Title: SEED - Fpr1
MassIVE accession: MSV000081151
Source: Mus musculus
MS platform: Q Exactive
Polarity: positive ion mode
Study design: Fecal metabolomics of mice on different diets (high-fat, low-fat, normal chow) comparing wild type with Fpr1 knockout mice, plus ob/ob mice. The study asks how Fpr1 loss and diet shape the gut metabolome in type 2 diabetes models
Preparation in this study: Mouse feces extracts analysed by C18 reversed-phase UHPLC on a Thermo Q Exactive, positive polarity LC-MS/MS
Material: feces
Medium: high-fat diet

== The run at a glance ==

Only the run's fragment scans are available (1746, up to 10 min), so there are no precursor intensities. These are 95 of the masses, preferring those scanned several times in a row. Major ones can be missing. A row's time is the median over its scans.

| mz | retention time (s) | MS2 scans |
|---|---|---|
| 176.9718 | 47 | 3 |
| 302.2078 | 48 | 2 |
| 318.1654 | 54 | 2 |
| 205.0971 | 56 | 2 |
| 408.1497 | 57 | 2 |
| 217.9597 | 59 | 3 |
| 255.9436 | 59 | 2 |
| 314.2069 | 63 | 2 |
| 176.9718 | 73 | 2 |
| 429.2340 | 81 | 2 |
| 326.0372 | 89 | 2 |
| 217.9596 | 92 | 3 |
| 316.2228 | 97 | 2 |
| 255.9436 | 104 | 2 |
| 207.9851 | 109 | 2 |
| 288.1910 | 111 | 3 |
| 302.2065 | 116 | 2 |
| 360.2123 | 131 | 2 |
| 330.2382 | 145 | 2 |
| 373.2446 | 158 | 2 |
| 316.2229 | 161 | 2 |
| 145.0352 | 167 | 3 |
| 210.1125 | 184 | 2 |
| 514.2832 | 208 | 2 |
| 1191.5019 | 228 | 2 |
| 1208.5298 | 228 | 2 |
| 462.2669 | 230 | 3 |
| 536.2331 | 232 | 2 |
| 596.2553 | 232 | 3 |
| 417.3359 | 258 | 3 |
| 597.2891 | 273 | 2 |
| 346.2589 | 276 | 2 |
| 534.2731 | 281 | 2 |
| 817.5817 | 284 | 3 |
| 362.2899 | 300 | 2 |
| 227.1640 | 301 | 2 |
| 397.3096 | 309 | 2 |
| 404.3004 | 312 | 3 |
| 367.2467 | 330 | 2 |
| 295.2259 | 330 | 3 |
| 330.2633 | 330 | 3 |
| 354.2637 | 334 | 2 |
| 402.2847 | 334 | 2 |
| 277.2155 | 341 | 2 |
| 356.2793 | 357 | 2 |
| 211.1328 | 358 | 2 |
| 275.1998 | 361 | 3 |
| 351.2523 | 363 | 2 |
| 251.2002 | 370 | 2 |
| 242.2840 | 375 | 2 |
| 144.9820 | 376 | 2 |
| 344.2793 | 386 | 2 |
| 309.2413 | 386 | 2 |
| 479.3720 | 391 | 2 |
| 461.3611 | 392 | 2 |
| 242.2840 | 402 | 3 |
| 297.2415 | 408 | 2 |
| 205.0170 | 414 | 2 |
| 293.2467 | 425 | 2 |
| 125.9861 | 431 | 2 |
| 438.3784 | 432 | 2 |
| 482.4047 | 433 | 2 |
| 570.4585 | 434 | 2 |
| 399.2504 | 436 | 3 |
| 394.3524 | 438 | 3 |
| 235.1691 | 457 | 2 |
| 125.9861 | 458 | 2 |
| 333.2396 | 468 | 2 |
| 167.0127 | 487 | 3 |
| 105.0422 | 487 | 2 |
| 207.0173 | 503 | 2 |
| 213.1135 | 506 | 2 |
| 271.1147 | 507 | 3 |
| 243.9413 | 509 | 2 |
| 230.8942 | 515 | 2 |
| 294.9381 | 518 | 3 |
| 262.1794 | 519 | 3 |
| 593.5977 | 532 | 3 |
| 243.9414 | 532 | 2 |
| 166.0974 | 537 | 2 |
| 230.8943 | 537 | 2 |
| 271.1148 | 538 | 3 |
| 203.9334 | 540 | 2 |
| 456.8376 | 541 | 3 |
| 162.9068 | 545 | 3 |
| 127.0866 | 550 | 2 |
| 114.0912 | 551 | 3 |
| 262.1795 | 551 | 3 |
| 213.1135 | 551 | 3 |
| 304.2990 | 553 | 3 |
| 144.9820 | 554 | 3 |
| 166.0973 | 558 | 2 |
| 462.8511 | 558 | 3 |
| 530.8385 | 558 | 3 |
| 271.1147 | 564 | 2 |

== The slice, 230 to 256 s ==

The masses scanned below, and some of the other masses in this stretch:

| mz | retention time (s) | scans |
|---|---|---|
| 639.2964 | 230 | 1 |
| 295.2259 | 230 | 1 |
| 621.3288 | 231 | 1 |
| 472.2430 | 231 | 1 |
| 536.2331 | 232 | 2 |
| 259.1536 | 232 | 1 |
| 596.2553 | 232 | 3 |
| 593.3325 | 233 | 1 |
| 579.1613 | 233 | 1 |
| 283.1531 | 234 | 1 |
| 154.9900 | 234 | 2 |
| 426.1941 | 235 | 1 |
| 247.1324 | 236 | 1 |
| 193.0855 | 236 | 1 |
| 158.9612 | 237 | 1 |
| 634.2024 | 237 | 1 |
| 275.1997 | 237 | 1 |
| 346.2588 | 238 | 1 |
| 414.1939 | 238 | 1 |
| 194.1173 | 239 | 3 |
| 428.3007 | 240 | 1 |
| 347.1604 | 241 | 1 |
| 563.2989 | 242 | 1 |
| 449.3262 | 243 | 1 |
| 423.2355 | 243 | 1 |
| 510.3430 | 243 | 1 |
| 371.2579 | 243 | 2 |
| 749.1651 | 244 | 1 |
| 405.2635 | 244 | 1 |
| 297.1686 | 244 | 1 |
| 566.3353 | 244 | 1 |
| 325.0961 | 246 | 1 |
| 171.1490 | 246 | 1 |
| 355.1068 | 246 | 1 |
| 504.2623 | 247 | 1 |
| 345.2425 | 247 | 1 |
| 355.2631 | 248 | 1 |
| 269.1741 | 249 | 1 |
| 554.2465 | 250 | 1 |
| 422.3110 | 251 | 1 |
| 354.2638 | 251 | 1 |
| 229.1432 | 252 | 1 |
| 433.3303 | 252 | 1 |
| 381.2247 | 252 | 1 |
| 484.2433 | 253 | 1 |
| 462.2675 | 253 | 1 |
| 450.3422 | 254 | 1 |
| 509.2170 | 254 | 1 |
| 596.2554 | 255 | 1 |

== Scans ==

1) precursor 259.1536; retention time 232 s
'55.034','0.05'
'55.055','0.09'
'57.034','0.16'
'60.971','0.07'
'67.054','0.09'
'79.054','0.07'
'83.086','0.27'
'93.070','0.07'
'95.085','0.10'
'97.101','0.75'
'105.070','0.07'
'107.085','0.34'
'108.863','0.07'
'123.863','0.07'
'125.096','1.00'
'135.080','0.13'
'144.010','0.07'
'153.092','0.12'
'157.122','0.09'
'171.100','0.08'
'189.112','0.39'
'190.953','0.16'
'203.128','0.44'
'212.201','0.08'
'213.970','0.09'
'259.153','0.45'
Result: Likely formula C13H22O5 ([M+H]+, ion C13H23O5+).
Possible structures for C13H22O5 [M+H]+ (probability): COC(=O)CCCCCCCC(=O)OCC1CO1 (in silico), p=5%; 9-[(3-methyloxiran-2-yl)methoxy]-9-oxononanoic acid, CC1OC1COC(=O)CCCCCCCC(=O)O, p=4%; 10-(oxiran-2-ylmethoxy)-10-oxodecanoic acid, O=C(O)CCCCCCCCC(=O)OCC1CO1, p=3%; not listed, p=88%
Annotated peaks: 55.055 C4H7+; 57.034 C3H5O+; 67.054 C5H7+; 79.054 C6H7+; 83.086 C6H11+; 93.070 C7H9+; 95.085 C7H11+; 97.101 C7H13+; 105.070 C8H9+; 107.085 C8H11+; 125.096 C8H13O+; 135.080 C9H11O+; 153.092 C9H13O2+; 157.122 C9H17O2+; 189.112 C9H17O4+; 203.128 C10H19O4+; 259.153 C13H23O5+ precursor

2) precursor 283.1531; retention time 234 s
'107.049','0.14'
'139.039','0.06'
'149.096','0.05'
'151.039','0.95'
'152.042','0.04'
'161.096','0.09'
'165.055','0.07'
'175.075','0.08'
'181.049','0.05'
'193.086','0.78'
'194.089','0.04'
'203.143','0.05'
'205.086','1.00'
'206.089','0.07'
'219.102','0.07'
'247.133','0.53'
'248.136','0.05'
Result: Likely formula C15H22O5 ([M+H]+, ion C15H23O5+).
Annotated peaks: 107.049 C7H7O+; 139.039 C7H7O3+; 149.096 C10H13O+; 151.039 C8H7O3+; 161.096 C11H13O+; 165.055 C9H9O3+; 181.049 C9H9O4+; 193.086 C11H13O3+; 203.143 C14H19O+; 205.086 C12H13O3+; 219.102 C13H15O3+; 247.133 C15H19O3+

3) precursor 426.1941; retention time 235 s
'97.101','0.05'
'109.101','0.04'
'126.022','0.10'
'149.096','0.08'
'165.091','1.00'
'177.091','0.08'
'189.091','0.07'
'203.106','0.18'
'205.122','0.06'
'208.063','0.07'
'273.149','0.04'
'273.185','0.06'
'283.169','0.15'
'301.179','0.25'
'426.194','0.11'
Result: Likely formula C21H31NO6S ([M+H]+, ion C21H32NO6S+).
Annotated peaks: 97.101 C7H13+; 109.101 C8H13+; 126.022 C2H8NO3S+; 149.096 C10H13O+; 165.091 C10H13O2+; 177.091 C11H13O2+; 189.091 C12H13O2+; 203.106 C13H15O2+; 205.122 C13H17O2+; 208.063 C7H14NO4S+; 273.149 C17H21O3+; 273.185 C18H25O2+; 283.169 C19H23O2+; 301.179 C19H25O3+; 426.194 C21H32NO6S+ precursor

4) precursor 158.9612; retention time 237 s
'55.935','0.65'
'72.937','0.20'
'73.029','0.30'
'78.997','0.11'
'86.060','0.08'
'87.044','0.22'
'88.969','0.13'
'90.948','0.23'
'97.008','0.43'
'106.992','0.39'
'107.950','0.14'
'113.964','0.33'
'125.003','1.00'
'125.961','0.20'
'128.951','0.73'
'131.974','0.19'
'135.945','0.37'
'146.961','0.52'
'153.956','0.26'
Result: Reads as inorganic or metal-containing ion.

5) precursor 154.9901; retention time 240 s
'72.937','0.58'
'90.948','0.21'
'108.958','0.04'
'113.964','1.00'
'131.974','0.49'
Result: Reads as inorganic or metal-containing ion.

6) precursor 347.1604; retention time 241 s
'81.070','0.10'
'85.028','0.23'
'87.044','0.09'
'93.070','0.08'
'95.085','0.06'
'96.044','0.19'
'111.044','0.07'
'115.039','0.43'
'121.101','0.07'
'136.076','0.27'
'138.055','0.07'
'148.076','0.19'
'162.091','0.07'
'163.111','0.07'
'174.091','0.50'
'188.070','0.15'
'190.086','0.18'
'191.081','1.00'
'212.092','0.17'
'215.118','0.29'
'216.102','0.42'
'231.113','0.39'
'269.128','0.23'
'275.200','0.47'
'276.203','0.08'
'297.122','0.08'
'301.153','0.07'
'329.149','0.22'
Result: Best ion formula, uncertain: C18H23N2O5+.
Annotated peaks: 81.070 C6H9+; 85.028 C4H5O2+; 87.044 C4H7O2+; 93.070 C7H9+; 95.085 C7H11+; 96.044 C5H6NO+; 111.044 C6H7O2+; 115.039 C5H7O3+; 121.101 C9H13+; 136.076 C8H10NO+; 138.055 C7H8NO2+; 148.076 C9H10NO+; 162.091 C10H12NO+; 163.111 C11H15O+; 174.091 C11H12NO+; 188.070 C11H10NO2+; 190.086 C11H12NO2+; 191.081 C10H11N2O2+; 212.092 C10H14NO4+; 215.118 C13H15N2O+; 216.102 C13H14NO2+; 231.113 C13H15N2O2+; 269.128 C16H17N2O2+; 297.122 C17H17N2O3+; 329.149 C18H21N2O4+

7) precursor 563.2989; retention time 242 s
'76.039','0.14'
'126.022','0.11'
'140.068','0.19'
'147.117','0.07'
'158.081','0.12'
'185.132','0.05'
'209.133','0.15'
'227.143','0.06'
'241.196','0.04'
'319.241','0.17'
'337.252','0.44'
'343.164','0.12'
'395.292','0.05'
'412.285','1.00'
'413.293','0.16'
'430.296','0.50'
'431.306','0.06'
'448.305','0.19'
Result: Composition C26H47N2O9S+; not identified further.

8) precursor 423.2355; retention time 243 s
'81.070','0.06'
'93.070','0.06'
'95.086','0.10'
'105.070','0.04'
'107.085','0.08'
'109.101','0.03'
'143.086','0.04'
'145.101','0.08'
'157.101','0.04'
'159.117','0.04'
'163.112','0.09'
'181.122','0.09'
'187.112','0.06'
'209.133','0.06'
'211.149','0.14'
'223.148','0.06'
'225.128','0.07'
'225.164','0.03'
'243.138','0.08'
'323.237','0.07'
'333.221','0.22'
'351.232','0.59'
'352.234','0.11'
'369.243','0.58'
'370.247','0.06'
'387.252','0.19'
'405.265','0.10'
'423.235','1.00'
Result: Best ion formula, uncertain: C21H36NaO7+. The call may need more than this one scan. Some main peaks are unassigned, so the spectrum may be mixed.

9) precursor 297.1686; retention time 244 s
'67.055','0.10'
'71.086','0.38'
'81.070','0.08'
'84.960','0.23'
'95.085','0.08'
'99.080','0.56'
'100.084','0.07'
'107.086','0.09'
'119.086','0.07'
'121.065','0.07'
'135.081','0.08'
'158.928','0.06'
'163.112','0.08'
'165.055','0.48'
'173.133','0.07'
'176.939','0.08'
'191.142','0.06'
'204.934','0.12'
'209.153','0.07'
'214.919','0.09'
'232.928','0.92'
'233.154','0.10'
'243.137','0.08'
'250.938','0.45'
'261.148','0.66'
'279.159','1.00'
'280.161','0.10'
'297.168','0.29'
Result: Precursor loses H2O to 279.159, 2 H2O to 261.148. Fragments with one fitting formula: 163.112 C11H15O+, 135.081 C9H11O+, 121.065 C8H9O+, 119.086 C9H11+, 107.086 C8H11+, 99.080 C6H11O+, 95.085 C7H11+, 81.070 C6H9+, 71.086 C5H11+, 67.055 C5H7+.

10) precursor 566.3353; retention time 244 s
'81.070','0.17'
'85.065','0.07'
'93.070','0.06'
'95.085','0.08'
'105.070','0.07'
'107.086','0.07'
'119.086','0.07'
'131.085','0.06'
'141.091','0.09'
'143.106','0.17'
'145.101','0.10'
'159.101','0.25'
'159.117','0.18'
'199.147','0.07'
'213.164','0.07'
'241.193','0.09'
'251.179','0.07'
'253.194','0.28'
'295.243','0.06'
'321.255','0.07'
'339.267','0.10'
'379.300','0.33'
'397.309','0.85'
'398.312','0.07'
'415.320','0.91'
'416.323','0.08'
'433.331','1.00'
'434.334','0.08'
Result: Likely formula C27H48O9S ([M+NH4]+, ion C27H52NO9S+).

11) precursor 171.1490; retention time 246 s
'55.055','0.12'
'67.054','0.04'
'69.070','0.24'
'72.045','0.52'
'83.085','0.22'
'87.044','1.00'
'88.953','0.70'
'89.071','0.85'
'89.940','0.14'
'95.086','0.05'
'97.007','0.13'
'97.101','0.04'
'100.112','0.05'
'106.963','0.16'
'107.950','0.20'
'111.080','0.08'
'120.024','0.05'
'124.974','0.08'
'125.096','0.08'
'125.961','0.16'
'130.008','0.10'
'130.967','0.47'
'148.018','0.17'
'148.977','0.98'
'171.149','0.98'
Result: Likely formula C9H18N2O ([M+H]+, ion C9H19N2O+). Some main peaks are unassigned, so the spectrum may be mixed.

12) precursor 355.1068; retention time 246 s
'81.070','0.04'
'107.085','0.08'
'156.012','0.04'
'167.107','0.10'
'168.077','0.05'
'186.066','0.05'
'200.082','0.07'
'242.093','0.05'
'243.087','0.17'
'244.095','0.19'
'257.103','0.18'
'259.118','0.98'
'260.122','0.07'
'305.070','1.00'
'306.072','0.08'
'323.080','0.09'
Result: Likely formula C14H18N4O5S ([M+H]+, ion C14H19N4O5S+).
Annotated peaks: 81.070 C6H9+; 107.085 C8H11+; 156.012 C6H6NO2S+; 167.107 C10H15O2+; 168.077 C7H10N3O2+; 186.066 C10H8N3O+; 200.082 C11H10N3O+; 242.093 C13H12N3O2+; 243.087 C12H11N4O2+; 244.095 C12H12N4O2+•; 257.103 C13H13N4O2+; 259.118 C13H15N4O2+; 305.070 C13H13N4O3S+; 323.080 C13H15N4O4S+

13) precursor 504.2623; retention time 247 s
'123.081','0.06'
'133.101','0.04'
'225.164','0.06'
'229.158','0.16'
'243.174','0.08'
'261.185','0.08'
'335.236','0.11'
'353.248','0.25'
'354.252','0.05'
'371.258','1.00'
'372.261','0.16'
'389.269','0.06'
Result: Composition C24H42NO8S+; not identified further.

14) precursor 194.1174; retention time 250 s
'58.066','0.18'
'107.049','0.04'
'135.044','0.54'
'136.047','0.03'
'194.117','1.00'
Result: [M]+ of C11H16NO2; best candidate, uncertain: (4-carboxyphenyl)methyl-trimethylazanium, C[N+](C)(C)Cc1ccc(C(=O)O)cc1.
Possible structures for C11H16NO2 [M]+ (probability): (4-carboxyphenyl)methyl-trimethylazanium, C[N+](C)(C)Cc1ccc(C(=O)O)cc1, p=58%; (3-carboxyphenyl)methyl-trimethylazanium, C[N+](C)(C)Cc1cccc(C(=O)O)c1, p=6%; not listed, p=36%
Annotated peaks: 58.066 C3H8N+; 107.049 C7H7O+; 135.044 C8H7O2+; 194.117 C11H16NO2+ precursor

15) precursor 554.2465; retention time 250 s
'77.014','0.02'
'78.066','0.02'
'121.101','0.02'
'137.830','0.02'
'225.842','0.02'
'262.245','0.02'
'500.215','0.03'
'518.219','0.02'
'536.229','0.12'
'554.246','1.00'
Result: Precursor loses 3 H2O to 500.215. Fragments with one fitting formula: 121.101 C9H13+.

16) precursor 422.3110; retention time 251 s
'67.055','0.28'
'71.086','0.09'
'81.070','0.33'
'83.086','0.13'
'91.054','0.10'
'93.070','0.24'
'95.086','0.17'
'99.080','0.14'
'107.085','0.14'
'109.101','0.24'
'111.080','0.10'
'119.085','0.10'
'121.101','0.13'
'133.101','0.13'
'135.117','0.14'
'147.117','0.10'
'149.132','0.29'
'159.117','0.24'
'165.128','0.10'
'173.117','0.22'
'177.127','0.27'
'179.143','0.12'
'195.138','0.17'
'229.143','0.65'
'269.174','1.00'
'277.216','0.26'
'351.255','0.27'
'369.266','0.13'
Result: Composition C21H44NO7+; not identified further.
Annotated peaks: 67.055 C5H7+; 71.086 C5H11+; 81.070 C6H9+; 83.086 C6H11+; 91.054 C7H7+; 93.070 C7H9+; 95.086 C7H11+; 99.080 C6H11O+; 107.085 C8H11+; 109.101 C8H13+; 111.080 C7H11O+; 119.085 C9H11+; 121.101 C9H13+; 133.101 C10H13+; 135.117 C10H15+; 147.117 C11H15+; 149.132 C11H17+; 159.117 C12H15+; 165.128 C11H17O+; 173.117 C9H17O3+; 177.127 C12H17O+; 179.143 C12H19O+; 195.138 C12H19O2+; 229.143 C12H21O4+; 277.216 C18H29O2+

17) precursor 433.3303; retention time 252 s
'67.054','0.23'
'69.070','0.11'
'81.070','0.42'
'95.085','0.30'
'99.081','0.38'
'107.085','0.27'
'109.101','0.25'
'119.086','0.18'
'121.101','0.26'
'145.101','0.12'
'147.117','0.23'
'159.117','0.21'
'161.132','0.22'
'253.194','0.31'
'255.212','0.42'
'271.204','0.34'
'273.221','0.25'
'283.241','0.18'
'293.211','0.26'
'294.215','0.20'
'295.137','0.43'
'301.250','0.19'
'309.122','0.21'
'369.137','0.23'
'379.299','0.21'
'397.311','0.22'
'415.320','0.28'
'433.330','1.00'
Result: Composition C27H45O4+; not identified further.
Annotated peaks: 67.054 C5H7+; 69.070 C5H9+; 81.070 C6H9+; 95.085 C7H11+; 99.081 C6H11O+; 107.085 C8H11+; 109.101 C8H13+; 119.086 C9H11+; 121.101 C9H13+; 145.101 C11H13+; 147.117 C11H15+; 159.117 C12H15+; 161.132 C12H17+; 273.221 C19H29O+; 283.241 C21H31+; 293.211 C18H29O3+; 379.299 C27H39O+; 397.311 C27H41O2+; 415.320 C27H43O3+; 433.330 C27H45O4+ precursor

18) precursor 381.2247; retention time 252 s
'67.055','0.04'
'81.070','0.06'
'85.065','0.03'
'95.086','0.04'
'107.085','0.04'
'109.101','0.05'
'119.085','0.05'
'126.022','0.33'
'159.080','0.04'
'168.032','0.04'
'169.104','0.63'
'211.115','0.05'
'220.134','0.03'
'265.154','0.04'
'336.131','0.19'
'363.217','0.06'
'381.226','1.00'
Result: Best ion formula, uncertain: C19H34NaO6+. Another ion of the same compound would help confirm this. Some main peaks are unassigned, so the spectrum may be mixed.

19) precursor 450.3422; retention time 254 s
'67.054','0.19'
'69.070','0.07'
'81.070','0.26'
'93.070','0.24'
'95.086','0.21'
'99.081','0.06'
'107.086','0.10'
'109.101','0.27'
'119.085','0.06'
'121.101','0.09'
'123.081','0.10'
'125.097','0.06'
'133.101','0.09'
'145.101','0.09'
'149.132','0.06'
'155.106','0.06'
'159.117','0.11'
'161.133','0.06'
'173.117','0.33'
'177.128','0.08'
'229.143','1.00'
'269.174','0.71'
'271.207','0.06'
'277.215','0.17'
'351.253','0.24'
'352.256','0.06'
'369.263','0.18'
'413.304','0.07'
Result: Candidate ion formulas, none certain: C23H48NO7+, score 0.57. If C23H48NO7+: assigned product ions: 369.263 C21H37O5+, 351.253 C21H35O4+, 229.143 C12H21O4+, 177.128 C12H17O+, 173.117 C9H17O3+, 161.133 C12H17+, 159.117 C12H15+, 155.106 C9H15O2+, 149.132 C11H17+, 145.101 C11H13+, 133.101 C10H13+, 125.097 C8H13O+, 123.081 C8H11O+, 121.101 C9H13+, 119.085 C9H11+, 109.101 C8H13+, 107.086 C8H11+, 99.081 C6H11O+, 95.086 C7H11+, 93.070 C7H9+, 81.070 C6H9+, 69.070 C5H9+, 67.054 C5H7+.

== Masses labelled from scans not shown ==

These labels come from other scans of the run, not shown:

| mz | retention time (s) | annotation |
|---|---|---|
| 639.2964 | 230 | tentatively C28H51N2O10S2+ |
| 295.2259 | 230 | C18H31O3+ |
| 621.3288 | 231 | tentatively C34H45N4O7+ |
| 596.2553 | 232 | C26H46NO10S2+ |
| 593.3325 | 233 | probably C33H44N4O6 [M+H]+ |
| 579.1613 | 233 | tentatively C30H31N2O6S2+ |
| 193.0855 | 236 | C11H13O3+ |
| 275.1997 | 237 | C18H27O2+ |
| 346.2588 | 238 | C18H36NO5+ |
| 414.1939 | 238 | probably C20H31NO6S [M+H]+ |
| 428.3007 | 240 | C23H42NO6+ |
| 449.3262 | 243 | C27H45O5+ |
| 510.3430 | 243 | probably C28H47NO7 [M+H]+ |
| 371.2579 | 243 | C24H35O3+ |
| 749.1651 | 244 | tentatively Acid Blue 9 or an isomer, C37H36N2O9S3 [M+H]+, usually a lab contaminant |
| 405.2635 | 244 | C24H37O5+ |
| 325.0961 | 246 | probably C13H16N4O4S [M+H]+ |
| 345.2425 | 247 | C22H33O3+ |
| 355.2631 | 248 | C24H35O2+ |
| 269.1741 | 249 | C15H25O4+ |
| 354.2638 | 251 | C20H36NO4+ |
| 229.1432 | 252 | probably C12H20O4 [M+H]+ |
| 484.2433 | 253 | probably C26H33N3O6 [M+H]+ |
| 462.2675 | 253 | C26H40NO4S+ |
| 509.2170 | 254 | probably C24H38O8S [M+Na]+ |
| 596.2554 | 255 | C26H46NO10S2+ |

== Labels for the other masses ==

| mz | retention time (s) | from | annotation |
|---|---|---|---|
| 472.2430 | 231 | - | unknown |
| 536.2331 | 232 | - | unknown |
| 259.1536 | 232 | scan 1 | probably C13H22O5 [M+H]+ |
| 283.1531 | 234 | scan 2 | probably C15H22O5 [M+H]+ |
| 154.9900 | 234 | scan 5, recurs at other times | probably an inorganic or metal-containing ion (perhaps background, or a peak's tail) |
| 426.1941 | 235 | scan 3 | probably C21H31NO6S [M+H]+ |
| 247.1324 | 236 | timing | probably [M+H-2H2O]+ of the molecule that gives 283.1531 (C15H22O5) |
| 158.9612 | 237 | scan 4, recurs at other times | probably an inorganic or metal-containing ion (perhaps background, or a peak's tail) |
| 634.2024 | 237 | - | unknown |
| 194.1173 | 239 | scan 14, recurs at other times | tentatively (4-carboxyphenyl)methyl-trimethylazanium, C11H16NO2 [M]+, usually a lab contaminant (perhaps background, or a peak's tail) |
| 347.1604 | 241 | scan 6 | tentatively C18H23N2O5+ |
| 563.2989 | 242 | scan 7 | probably C26H47N2O9S+ |
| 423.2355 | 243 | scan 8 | tentatively C21H36NaO7+ (the spectrum may be mixed) |
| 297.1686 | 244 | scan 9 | unknown |
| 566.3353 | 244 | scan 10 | probably C27H48O9S [M+NH4]+ |
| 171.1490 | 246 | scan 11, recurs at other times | probably C9H18N2O [M+H]+ (the spectrum may be mixed) (perhaps background, or a peak's tail) |
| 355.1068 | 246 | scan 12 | probably C14H18N4O5S [M+H]+ |
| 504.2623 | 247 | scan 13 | probably C24H42NO8S+ |
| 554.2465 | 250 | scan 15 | unknown |
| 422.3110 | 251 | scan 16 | C21H44NO7+ |
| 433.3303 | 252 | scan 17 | C27H45O4+ |
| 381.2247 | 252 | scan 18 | tentatively C19H34NaO6+ (the spectrum may be mixed) |
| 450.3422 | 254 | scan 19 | unknown |

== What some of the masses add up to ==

- At 234 s, 2 masses probably come from one molecule, C15H22O5: 283.1531 [M+H]+ and 247.1324 [M+H-2H2O]+.